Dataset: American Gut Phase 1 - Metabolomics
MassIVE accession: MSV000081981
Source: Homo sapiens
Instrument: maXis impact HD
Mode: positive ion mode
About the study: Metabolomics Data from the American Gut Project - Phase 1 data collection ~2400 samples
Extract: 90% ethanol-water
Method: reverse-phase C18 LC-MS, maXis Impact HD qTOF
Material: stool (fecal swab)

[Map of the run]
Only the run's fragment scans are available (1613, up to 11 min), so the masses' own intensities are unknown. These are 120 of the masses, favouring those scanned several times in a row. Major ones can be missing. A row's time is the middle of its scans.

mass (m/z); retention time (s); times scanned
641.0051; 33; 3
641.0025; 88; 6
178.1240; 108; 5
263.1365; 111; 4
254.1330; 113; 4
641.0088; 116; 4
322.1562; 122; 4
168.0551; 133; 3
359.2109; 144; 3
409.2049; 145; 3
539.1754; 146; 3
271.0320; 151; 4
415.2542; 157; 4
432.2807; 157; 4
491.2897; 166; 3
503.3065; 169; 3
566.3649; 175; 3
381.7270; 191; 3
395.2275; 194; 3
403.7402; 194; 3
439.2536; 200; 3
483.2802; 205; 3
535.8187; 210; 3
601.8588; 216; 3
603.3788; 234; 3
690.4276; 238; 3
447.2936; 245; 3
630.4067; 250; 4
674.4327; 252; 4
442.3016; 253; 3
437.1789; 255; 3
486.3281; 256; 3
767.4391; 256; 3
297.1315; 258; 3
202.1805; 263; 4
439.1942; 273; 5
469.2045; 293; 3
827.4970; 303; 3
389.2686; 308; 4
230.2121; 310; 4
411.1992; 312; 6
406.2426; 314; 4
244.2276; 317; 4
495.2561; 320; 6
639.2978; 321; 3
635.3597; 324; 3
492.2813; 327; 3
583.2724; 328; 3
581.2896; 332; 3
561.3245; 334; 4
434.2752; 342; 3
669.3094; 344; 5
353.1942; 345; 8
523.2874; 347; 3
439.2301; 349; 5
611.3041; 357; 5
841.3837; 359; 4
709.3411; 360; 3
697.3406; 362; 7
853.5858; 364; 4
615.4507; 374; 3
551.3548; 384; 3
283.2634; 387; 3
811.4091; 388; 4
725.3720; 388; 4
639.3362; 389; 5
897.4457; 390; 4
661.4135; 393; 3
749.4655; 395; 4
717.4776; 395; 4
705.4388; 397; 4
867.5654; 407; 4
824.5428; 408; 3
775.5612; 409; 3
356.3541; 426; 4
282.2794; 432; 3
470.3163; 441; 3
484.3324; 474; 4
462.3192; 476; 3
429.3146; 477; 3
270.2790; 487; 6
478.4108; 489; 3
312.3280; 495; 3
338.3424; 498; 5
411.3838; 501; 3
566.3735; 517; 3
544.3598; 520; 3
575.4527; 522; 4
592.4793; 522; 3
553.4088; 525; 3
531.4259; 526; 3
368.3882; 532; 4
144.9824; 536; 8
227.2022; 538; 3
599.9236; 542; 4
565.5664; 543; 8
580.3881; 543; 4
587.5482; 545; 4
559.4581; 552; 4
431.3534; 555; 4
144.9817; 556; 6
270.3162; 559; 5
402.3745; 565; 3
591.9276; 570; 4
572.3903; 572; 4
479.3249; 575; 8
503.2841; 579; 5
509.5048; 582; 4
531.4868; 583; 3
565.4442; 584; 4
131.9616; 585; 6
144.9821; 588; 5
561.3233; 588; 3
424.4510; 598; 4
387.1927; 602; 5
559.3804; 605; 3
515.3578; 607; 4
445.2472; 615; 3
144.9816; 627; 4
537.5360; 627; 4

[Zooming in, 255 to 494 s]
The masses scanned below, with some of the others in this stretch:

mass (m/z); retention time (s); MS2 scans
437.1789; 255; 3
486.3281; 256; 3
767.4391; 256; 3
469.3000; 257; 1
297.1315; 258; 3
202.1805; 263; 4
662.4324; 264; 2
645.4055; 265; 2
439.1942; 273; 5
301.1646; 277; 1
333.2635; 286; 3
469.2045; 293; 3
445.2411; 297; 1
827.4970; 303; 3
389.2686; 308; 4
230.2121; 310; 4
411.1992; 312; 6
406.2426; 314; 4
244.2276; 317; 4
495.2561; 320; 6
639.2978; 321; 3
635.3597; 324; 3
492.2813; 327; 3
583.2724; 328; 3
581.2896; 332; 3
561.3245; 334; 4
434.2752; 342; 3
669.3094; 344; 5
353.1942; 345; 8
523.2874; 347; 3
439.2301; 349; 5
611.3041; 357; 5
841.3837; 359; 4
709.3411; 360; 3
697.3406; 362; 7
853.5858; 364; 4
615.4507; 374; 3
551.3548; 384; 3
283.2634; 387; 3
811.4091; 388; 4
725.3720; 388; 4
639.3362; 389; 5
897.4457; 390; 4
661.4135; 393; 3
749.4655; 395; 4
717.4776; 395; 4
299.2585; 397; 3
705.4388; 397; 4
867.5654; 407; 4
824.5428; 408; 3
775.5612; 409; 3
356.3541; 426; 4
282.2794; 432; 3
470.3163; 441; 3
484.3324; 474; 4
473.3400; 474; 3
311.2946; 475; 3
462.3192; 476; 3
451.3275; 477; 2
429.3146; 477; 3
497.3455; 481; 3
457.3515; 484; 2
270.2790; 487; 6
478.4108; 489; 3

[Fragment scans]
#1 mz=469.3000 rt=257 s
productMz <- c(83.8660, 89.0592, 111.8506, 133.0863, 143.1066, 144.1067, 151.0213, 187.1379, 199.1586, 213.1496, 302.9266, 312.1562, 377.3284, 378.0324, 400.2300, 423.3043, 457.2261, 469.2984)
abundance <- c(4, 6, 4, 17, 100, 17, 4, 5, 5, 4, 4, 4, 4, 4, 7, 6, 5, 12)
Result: Ion formula C22H45O10+; adduct and structure open. Confidence 0.91.
Peak formulas, by exact mass: m/z 89.0592 C4H9O2+; m/z 143.1066 C8H15O2+; m/z 469.2984 C22H45O10+ precursor

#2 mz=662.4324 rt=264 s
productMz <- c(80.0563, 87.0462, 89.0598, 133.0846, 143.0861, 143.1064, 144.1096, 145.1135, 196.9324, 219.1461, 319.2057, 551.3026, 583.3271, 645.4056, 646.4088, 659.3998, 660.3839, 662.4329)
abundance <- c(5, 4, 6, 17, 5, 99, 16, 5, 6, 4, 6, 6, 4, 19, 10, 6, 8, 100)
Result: Ion formula C30H64NO14+; adduct and structure open. Confidence 0.93.
Peak formulas, by exact mass: m/z 89.0598 C4H9O2+; m/z 143.0861 C11H11+; m/z 143.1064 C8H15O2+; m/z 319.2057 C23H27O+; m/z 645.4056 C30H61O14+ (loss of NH3); m/z 662.4329 C30H64NO14+ precursor

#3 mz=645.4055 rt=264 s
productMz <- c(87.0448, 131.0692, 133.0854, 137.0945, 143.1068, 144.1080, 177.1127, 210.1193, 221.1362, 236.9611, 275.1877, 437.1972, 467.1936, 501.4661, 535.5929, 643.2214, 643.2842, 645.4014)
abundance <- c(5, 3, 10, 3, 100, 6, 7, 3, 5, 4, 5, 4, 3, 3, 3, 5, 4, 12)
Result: Ion formula C30H61O14+; adduct and structure open. Confidence 0.93.
Peak formulas, by exact mass: m/z 87.0448 C4H7O2+; m/z 143.1068 C8H15O2+; m/z 177.1127 C8H17O4+; m/z 645.4014 C30H61O14+ precursor

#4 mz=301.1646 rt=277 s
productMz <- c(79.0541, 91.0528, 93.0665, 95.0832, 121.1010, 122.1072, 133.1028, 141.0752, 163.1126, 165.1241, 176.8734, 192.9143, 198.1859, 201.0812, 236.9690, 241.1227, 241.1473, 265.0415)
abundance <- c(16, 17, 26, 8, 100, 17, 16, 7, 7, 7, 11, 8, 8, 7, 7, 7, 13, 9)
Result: Ion formula C15H25O6+; adduct and structure open. Confidence 0.93.
Peak formulas, by exact mass: m/z 79.0541 C6H7+; m/z 121.1010 C9H13+ (loss of C6H12O6)

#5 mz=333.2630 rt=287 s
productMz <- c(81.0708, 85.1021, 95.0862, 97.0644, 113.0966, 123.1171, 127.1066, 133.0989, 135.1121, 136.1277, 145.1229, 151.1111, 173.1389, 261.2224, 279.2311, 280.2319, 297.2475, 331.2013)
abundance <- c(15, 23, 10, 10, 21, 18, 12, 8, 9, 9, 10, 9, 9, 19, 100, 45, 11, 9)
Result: Ion formula C18H37O5+; adduct and structure open. Confidence 0.93.
Possible structures for C18H36O5 [M+H]+ (probability): Isophloionolic acid, O=C(O)CCCCCCCC(O)C(O)CCCCCCCCO, p=18%; 9,10,13-trihydroxystearic acid, CCCCCC(O)CCC(O)C(O)CCCCCCCC(=O)O, p=5%; something else, p=77%
Peak formulas, by exact mass: m/z 95.0862 C7H11+; m/z 97.0644 C6H9O+; m/z 113.0966 C7H13O+; m/z 123.1171 C9H15+; m/z 145.1229 C8H17O2+ (loss of C10H20O3); m/z 151.1111 C10H15O+; m/z 261.2224 C18H29O+; m/z 279.2311 C18H31O2+ (loss of 3 H2O)

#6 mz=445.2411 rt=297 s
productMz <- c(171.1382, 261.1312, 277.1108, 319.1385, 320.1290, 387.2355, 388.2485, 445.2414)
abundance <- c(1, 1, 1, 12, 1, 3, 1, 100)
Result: Ion C20H38NaO9+, likely [M+Na]+ of C20H38O9; structure open. Confidence 0.96.
Possible structures for C20H38O9 [M+Na]+ (probability): CCCCCCCC(=O)OCCOCCOCCOCCOCCOCC(=O)O, p=45%; CCCCC(CC)C(=O)OCCOCCOCCOCCOCCOCC(=O)O, p=26%; something else, p=29%
Peak formulas, by exact mass: m/z 171.1382 C10H19O2+; m/z 319.1385 C14H23O8+; m/z 445.2414 C20H38NaO9+ precursor

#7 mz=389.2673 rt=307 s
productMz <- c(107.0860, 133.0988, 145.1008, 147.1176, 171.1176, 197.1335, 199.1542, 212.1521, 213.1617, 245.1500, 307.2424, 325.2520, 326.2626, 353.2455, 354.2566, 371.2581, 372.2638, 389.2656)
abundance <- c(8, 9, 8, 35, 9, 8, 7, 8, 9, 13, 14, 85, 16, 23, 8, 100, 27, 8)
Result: Ion formula C24H37O4+; adduct and structure open. May be an in-source fragment. Confidence 1.00.
Peak formulas, by exact mass: m/z 107.0860 C8H11+; m/z 145.1008 C11H13+; m/z 171.1176 C13H15+; m/z 307.2424 C23H31+; m/z 325.2520 C23H33O+ (loss of CH2O2 + H2O); m/z 353.2455 C24H33O2+ (loss of 2 H2O); m/z 371.2581 C24H35O3+ (loss of H2O); m/z 389.2656 C24H37O4+ precursor

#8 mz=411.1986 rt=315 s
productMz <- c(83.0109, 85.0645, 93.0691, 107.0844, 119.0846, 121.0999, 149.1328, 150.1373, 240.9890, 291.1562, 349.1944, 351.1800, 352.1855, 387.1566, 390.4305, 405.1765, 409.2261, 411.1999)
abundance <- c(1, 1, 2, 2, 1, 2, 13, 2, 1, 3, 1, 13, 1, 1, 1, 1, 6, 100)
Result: Ion C19H32NaO8+, likely [M+Na]+ of C19H32O8; structure open. Confidence 0.96.
Peak formulas, by exact mass: m/z 83.0109 C2H4NaO2+; m/z 85.0645 C5H9O+; m/z 93.0691 C7H9+; m/z 107.0844 C8H11+; m/z 119.0846 C9H11+; m/z 149.1328 C11H17+; m/z 291.1562 C15H24NaO4+ (loss of C4H8O4); m/z 351.1800 C19H27O6+; m/z 411.1999 C19H32NaO8+ precursor

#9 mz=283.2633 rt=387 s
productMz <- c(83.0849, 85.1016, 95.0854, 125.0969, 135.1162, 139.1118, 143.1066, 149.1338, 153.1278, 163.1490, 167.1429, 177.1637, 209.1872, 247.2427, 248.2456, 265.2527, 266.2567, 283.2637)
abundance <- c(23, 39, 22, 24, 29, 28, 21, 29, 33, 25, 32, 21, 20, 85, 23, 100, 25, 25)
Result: Ion formula C18H35O2+; adduct and structure open. Confidence 1.00.
Peak formulas, by exact mass: m/z 83.0849 C6H11+; m/z 85.1016 C6H13+ (loss of C12H22O2); m/z 95.0854 C7H11+ (loss of C11H24O2); m/z 135.1162 C10H15+; m/z 139.1118 C9H15O+ (loss of C9H20O); m/z 143.1066 C8H15O2+ (loss of C10H20); m/z 153.1278 C10H17O+ (loss of C8H18O); m/z 167.1429 C11H19O+ (loss of C7H16O); m/z 247.2427 C18H31+ (loss of 2 H2O); m/z 265.2527 C18H33O+ (loss of H2O); m/z 283.2637 C18H35O2+ precursor

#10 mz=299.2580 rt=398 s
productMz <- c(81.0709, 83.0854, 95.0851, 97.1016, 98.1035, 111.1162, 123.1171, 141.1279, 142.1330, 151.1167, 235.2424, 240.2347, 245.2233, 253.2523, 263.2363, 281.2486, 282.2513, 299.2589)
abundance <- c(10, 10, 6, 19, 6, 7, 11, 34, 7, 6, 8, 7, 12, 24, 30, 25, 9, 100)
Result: Ion formula C18H35O3+; adduct and structure open. Confidence 1.00.
Peak formulas, by exact mass: m/z 83.0854 C6H11+; m/z 95.0851 C7H11+; m/z 97.1016 C7H13+; m/z 111.1162 C8H15+ (loss of C10H20O3); m/z 123.1171 C9H15+ (loss of C9H20O3); m/z 141.1279 C9H17O+ (loss of C9H18O2); m/z 235.2424 C17H31+ (loss of CH2O2 + H2O); m/z 253.2523 C17H33O+ (loss of CH2O2); m/z 263.2363 C18H31O+ (loss of 2 H2O); m/z 281.2486 C18H33O2+ (loss of H2O); m/z 299.2589 C18H35O3+ precursor

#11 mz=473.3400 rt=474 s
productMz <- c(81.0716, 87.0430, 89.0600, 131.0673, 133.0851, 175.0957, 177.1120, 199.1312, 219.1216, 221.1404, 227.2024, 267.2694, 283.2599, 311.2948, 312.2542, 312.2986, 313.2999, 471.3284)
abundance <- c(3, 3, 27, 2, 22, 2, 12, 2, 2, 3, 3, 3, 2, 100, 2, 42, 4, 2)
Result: [M+Na]+ of C31H46O2; a weak lead is Phylloquinone, CC(=CCC1=C(C)C(=O)c2ccccc2C1=O)CCCC(C)CCCC(C)CCCC(C)C or something close to it. A better scan would help confirm this. Confidence 0.54.
Peak formulas, by exact mass: m/z 311.2948 C20H39O2+ (loss of C11H7Na)

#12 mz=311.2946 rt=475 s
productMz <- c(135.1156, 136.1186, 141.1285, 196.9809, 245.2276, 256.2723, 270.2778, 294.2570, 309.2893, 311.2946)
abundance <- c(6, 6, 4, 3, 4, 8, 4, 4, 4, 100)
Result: Tentative composition C20H39O2+.

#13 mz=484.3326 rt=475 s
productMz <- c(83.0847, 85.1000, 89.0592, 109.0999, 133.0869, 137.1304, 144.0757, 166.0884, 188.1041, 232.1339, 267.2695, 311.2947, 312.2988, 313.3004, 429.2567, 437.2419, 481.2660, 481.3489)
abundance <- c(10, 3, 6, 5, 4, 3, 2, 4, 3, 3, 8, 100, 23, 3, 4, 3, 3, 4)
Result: Fragments with one fitting formula: 89.0592 C4H9O2+, 83.0847 C6H11+. No formula scored well. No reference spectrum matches.

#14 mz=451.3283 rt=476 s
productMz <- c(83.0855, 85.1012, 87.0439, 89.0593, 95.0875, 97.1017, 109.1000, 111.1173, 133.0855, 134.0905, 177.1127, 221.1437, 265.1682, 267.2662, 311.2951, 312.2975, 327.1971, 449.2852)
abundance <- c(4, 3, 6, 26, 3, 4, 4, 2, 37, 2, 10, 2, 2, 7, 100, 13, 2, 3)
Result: Fragments with one fitting formula: 89.0593 C4H9O2+, 87.0439 C4H7O2+. Commonly read as 89.0593 (polyethylene glycol unit), though other structures fit. Formula candidates: C23H47O8+, score 0.36. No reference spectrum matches.

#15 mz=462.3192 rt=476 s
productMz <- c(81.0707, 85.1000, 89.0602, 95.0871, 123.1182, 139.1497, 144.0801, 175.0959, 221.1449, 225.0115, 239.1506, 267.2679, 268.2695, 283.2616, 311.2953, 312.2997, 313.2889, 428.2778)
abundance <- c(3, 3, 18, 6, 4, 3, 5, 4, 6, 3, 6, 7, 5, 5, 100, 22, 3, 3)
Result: Tentative composition C27H44NO5+. A better scan would help confirm this. Confidence 0.86.
Peak formulas, by exact mass: m/z 175.0959 C8H15O4+; m/z 267.2679 C18H35O+ (loss of C9H9NO4); m/z 283.2616 C18H35O2+ (loss of C9H9NO3); m/z 311.2953 C20H39O2+ (loss of C7H5NO3)

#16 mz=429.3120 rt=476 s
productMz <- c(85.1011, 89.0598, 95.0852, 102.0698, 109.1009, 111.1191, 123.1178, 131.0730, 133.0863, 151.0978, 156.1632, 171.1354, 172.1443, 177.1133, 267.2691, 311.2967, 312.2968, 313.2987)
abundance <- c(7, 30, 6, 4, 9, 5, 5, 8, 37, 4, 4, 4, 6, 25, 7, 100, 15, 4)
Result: Tentative composition C26H41N2O3+. A better scan would help confirm this.

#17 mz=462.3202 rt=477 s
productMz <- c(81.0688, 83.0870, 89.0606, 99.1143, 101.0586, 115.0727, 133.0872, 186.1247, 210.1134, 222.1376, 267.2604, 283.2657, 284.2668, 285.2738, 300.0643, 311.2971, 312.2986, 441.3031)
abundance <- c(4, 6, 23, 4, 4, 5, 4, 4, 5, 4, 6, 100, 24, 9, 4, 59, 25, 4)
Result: Tentative composition C27H44NO5+. A better scan would help confirm this.

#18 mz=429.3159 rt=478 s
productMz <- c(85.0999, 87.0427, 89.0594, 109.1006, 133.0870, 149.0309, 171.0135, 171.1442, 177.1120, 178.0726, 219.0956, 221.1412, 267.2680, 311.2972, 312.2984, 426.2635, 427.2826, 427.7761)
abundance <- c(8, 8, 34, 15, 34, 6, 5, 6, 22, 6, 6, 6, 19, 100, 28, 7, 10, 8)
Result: Fragments with one fitting formula: 109.1006 C8H13+, 89.0594 C4H9O2+. Commonly read as 89.0594 (polyethylene glycol unit), though other structures fit. No formula scored well. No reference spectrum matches.

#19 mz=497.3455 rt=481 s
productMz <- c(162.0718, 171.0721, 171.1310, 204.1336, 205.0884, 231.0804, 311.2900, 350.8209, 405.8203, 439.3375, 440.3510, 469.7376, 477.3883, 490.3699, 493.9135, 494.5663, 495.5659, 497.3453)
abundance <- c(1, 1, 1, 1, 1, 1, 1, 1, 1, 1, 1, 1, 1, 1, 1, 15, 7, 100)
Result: Tentative composition C28H49O7+. A better scan would help confirm this.

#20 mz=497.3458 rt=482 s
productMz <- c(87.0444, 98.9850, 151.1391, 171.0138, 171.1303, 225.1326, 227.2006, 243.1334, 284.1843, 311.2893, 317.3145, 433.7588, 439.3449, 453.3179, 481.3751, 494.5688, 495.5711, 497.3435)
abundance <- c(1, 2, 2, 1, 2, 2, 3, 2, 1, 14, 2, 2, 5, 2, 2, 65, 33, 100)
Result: Tentative composition C28H49O7+. A better scan would help confirm this. Some main peaks are unassigned, so the spectrum may be mixed.

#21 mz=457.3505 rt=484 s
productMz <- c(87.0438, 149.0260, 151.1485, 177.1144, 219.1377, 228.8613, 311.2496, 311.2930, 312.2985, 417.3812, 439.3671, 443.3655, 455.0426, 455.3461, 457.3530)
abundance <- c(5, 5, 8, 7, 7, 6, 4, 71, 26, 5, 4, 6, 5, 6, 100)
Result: Tentative composition C26H49O6+. A better scan would help confirm this. Confidence 0.88.
Peak formulas, by exact mass: m/z 87.0438 C4H7O2+; m/z 151.1485 C11H19+; m/z 219.1377 C14H19O2+; m/z 311.2930 C20H39O2+ (loss of C6H10O4)

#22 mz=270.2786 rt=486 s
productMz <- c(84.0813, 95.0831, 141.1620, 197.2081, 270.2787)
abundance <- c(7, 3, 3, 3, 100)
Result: Ion formula C17H36NO+; adduct and structure open.

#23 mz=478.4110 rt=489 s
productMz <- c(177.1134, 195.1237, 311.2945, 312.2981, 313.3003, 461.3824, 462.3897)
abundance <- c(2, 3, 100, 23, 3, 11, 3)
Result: Ion formula C26H56NO6+; adduct and structure open. Some main peaks are unassigned, so the spectrum may be mixed.

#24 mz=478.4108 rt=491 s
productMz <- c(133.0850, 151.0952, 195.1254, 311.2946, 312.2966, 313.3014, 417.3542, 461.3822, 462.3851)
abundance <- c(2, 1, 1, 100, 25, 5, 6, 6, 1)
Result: Ion formula C26H56NO6+; adduct and structure open. Some main peaks are unassigned, so the spectrum may be mixed.

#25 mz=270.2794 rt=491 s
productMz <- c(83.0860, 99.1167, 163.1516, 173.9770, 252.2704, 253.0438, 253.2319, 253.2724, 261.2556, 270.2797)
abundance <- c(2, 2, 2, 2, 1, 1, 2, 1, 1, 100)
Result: Tentative composition C17H36NO+.

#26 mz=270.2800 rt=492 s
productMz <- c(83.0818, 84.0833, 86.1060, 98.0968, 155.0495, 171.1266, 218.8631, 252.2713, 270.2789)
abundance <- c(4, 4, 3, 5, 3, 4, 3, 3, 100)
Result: Tentative composition C17H36NO+.

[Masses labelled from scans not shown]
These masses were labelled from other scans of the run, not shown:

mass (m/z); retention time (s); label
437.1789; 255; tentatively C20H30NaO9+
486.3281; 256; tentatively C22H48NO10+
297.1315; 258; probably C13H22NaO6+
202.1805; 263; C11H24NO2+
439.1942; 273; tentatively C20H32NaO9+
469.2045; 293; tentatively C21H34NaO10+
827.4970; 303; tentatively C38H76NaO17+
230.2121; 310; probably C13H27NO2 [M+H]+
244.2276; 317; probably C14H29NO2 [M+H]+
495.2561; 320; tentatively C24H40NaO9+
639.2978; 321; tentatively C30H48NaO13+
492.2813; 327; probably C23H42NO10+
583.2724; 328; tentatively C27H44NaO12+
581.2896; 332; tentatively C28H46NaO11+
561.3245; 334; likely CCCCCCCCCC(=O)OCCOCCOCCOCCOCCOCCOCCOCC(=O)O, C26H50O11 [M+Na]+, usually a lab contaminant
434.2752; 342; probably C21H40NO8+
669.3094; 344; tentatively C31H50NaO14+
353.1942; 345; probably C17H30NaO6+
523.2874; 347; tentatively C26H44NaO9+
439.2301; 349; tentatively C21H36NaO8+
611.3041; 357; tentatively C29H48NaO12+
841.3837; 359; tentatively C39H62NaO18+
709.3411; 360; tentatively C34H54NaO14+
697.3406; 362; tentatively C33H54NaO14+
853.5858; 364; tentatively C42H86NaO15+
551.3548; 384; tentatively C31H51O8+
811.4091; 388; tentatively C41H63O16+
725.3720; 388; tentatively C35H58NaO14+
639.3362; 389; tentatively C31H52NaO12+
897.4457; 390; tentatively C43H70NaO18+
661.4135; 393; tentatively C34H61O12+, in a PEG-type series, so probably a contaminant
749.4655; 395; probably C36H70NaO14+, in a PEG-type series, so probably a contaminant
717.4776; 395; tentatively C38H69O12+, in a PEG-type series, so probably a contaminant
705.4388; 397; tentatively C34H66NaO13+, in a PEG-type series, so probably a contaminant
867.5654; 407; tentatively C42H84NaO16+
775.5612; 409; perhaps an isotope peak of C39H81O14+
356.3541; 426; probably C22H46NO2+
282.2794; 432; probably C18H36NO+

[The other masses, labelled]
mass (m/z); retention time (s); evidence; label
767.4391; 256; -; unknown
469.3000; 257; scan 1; C22H45O10+
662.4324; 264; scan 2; C30H64NO14+
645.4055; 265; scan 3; C30H61O14+
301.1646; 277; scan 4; C15H25O6+
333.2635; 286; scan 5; C18H37O5+
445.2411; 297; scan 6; probably C20H38O9 [M+Na]+
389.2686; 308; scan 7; C24H37O4+
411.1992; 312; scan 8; probably C19H32O8 [M+Na]+
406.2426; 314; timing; probably [M+NH4]+ of the molecule that gives 411.1992 (C19H32O8)
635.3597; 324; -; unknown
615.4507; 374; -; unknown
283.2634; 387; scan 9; C18H35O2+
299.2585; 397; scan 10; C18H35O3+
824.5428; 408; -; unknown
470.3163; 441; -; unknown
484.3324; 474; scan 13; unknown
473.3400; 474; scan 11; tentatively Phylloquinone or an isomer, C31H46O2 [M+Na]+
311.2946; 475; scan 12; tentatively C20H39O2+
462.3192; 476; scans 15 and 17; tentatively C27H44NO5+
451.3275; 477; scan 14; unknown
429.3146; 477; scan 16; tentatively C26H41N2O3+
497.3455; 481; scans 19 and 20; tentatively C28H49O7+
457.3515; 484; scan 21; tentatively C26H49O6+
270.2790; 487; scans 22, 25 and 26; probably C17H36NO+
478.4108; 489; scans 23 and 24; probably C26H56NO6+ (the spectrum may be mixed)

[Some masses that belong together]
- At 312 s, 2 masses probably come from one molecule, C19H32O8: 411.1992 [M+Na]+ and 406.2426 [M+NH4]+.